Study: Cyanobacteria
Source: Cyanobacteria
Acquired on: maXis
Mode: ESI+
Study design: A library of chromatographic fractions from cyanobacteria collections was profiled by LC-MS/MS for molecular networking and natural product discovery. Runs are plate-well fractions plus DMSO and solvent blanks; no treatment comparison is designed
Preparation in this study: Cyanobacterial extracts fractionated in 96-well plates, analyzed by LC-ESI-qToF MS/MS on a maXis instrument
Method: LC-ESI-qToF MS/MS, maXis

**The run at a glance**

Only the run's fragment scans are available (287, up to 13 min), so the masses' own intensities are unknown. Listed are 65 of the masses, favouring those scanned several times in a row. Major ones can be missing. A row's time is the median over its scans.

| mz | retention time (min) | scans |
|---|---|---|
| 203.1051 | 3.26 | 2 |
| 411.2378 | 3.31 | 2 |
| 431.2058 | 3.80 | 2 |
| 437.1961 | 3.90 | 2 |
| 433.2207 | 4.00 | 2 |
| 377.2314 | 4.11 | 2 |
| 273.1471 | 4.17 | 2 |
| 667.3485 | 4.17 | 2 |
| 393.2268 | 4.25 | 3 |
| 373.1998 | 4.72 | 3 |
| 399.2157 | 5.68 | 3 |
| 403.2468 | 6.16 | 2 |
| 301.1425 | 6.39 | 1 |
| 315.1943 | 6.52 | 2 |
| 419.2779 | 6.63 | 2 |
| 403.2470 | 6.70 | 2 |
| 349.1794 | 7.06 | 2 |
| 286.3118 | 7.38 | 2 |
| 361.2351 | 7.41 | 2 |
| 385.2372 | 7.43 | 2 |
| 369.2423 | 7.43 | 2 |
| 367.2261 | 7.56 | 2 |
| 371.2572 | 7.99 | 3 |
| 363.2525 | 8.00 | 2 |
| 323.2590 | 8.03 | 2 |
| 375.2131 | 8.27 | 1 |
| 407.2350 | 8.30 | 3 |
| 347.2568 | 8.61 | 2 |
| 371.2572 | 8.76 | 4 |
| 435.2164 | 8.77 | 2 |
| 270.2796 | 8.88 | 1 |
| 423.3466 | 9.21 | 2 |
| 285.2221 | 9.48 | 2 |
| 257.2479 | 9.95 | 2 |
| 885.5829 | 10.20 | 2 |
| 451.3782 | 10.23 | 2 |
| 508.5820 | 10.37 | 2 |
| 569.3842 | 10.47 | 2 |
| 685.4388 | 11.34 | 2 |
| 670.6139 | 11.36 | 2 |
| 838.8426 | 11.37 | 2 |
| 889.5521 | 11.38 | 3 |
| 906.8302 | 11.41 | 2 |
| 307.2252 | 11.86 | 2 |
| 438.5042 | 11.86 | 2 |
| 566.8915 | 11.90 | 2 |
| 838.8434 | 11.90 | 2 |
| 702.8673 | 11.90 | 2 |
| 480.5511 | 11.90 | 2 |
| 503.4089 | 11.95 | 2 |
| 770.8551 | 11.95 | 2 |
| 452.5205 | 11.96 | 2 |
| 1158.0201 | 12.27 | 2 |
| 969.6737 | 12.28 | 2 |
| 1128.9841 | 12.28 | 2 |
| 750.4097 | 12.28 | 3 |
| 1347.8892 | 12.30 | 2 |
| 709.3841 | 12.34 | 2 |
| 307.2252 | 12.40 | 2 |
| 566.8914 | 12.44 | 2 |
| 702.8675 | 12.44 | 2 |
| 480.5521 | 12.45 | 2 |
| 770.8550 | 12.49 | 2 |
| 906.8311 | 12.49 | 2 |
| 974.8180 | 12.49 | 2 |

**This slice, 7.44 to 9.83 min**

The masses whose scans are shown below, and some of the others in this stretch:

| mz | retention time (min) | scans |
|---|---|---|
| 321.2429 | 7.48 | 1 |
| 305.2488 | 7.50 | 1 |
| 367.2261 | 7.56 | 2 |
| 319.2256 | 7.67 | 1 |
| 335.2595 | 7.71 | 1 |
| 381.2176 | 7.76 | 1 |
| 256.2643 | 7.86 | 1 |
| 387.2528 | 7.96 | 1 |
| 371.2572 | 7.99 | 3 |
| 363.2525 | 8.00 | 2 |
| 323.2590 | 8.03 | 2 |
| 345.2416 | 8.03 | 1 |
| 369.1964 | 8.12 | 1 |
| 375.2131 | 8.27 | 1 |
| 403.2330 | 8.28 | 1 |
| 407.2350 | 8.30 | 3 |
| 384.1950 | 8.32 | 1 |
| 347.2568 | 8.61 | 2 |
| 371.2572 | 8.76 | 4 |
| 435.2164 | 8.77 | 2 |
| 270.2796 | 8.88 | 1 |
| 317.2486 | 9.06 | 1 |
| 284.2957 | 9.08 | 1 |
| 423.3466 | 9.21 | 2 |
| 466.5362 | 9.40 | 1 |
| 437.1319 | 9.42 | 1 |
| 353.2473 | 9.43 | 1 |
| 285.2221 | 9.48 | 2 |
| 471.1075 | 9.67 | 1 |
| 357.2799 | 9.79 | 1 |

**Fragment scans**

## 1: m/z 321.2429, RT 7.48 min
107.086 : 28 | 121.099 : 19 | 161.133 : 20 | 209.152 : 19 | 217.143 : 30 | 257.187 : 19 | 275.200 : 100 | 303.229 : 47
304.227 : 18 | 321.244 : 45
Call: The ion is C20H33O3+. Confidence 0.98.
Peak formulas, by exact mass: m/z 321.244 precursor; m/z 303.229 C20H31O2+ (loss of H2O); m/z 275.200 C18H27O2+ (loss of C2H6O); m/z 257.187 C18H25O+; m/z 209.152 C13H21O2+ (loss of C7H12O); m/z 161.133 C12H17+ (loss of C8H16O3); m/z 121.099 C9H13+; m/z 107.086 C8H11+

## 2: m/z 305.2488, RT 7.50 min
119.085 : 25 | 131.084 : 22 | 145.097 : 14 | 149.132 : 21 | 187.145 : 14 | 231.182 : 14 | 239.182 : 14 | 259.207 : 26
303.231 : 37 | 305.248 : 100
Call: The ion is C20H33O2+.

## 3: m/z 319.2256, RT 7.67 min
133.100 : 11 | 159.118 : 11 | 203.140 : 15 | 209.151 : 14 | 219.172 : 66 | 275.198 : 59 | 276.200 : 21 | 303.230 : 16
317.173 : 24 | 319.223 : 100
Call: Tentative composition C20H31O3+. Confidence 0.60.
Peak formulas, by exact mass: m/z 319.223 precursor; m/z 275.198 C18H27O2+ (loss of C2H4O); m/z 219.172 C15H23O+ (loss of C5H8O2); m/z 159.118 C12H15+ (loss of C8H16O3); m/z 133.100 C10H13+ (loss of C10H18O3)

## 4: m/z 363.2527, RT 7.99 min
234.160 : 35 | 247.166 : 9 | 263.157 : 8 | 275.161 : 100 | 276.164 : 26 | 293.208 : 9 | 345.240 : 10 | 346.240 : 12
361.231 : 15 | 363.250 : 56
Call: Likely formula C20H36O4 ([M+Na]+, ion C20H36NaO4+). Confidence 0.91.
Peak formulas, by exact mass: m/z 363.250 precursor; m/z 345.240 C20H34NaO3+ (loss of H2O); m/z 275.161 C15H24NaO3+ (loss of C5H12O); m/z 247.166 C14H24NaO2+ (loss of C6H12O2)

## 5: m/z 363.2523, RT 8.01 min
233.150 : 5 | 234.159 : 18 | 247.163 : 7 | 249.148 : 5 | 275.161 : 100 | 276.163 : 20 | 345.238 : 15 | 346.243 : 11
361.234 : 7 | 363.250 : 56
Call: Likely formula C20H36O4 ([M+Na]+, ion C20H36NaO4+). Confidence 0.92.
Peak formulas, by exact mass: m/z 363.250 precursor; m/z 345.238 C20H34NaO3+ (loss of H2O); m/z 275.161 C15H24NaO3+ (loss of C5H12O); m/z 249.148 C13H22NaO3+ (loss of C7H14O); m/z 233.150 C13H22NaO2+ (loss of C7H14O2)

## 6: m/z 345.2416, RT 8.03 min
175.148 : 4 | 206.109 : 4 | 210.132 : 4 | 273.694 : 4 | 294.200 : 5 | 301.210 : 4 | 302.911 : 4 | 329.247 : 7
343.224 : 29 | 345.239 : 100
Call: The ion is C20H34NaO3+. Another ion of the same compound would help confirm this.

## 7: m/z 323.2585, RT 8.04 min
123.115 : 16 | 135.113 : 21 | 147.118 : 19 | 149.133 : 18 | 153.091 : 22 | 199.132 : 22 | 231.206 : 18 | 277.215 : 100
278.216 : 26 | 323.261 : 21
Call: The ion is C20H35O3+. Confidence 0.96.
Peak formulas, by exact mass: m/z 323.261 precursor; m/z 277.215 C18H29O2+ (loss of C2H6O); m/z 199.132 C11H19O3+ (loss of C9H16); m/z 153.091 C9H13O2+ (loss of C11H22O); m/z 149.133 C11H17+ (loss of C9H18O3); m/z 147.118 C11H15+ (loss of C9H20O3); m/z 123.115 C9H15+

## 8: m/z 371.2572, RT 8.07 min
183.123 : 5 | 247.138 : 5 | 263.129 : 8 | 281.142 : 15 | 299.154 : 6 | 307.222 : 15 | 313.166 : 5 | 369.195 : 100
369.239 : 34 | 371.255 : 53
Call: Tentative composition C24H35O3+. A better scan would help confirm this. Some main peaks are unassigned, so the spectrum may be mixed.

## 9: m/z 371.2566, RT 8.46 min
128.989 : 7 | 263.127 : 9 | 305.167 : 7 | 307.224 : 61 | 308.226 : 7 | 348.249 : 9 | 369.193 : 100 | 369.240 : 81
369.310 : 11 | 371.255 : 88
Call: Tentative composition C22H36NaO3+. Another ion of the same compound would help confirm this.

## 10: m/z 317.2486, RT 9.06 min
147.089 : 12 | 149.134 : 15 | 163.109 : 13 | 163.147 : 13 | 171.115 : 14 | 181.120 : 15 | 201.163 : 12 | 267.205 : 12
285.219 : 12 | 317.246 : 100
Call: Tentative composition C21H33O2+.

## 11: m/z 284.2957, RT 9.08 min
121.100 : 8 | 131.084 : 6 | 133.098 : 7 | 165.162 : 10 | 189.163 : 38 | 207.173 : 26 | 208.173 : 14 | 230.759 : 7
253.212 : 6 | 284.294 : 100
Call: Tentative composition C18H38NO+. A better scan would help confirm this.

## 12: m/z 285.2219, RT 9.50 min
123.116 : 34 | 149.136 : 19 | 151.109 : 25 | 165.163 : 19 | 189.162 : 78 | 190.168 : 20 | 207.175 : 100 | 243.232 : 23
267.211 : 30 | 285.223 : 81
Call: The ion is C20H29O+. Confidence 0.97.
Peak formulas, by exact mass: m/z 285.223 precursor; m/z 267.211 C20H27+ (loss of H2O); m/z 207.175 C14H23O+ (loss of C6H6); m/z 189.162 C14H21+ (loss of C6H8O); m/z 165.163 C12H21+ (loss of C8H8O); m/z 123.116 C9H15+ (loss of C11H14O)

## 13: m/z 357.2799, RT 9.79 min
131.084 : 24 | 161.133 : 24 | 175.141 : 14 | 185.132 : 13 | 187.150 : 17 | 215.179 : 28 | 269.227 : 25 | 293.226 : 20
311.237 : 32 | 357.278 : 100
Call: The ion is C24H37O2+. Confidence 0.96.
Peak formulas, by exact mass: m/z 357.278 precursor; m/z 311.237 C22H31O+ (loss of C2H6O); m/z 293.226 C22H29+; m/z 269.227 C20H29+ (loss of C4H8O2); m/z 215.179 C16H23+ (loss of C8H14O2); m/z 187.150 C14H19+ (loss of C10H18O2); m/z 185.132 C14H17+ (loss of C10H20O2); m/z 161.133 C12H17+ (loss of C12H20O2); m/z 131.084 C10H11+

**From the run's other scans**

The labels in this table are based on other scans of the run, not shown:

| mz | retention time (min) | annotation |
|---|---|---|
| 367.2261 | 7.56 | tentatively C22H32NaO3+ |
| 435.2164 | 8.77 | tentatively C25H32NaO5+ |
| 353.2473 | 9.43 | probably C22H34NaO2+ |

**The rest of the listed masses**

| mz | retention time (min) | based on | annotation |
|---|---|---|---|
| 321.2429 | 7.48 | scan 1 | C20H33O3+ |
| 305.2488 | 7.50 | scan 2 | probably C20H33O2+ |
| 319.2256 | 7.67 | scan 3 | tentatively C20H31O3+ |
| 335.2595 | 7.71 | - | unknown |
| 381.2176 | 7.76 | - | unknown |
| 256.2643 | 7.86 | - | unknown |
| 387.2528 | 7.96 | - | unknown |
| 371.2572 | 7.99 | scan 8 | tentatively C24H35O3+ (the spectrum may be mixed) |
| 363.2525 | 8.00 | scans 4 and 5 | probably C20H36O4 [M+Na]+ |
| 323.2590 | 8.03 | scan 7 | C20H35O3+ |
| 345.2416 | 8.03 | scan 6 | probably C20H34NaO3+ |
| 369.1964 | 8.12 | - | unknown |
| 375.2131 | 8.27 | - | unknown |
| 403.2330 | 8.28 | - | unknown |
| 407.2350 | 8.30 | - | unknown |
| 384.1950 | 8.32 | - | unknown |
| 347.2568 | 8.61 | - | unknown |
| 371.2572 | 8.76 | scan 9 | tentatively C22H36NaO3+ |
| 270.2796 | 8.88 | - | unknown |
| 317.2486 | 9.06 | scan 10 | tentatively C21H33O2+ |
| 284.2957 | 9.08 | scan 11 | tentatively C18H38NO+ |
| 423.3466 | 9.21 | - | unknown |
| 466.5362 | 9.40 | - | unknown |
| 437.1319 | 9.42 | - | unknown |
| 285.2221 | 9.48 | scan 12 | C20H29O+ |
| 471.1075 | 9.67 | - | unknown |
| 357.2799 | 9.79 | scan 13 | C24H37O2+ |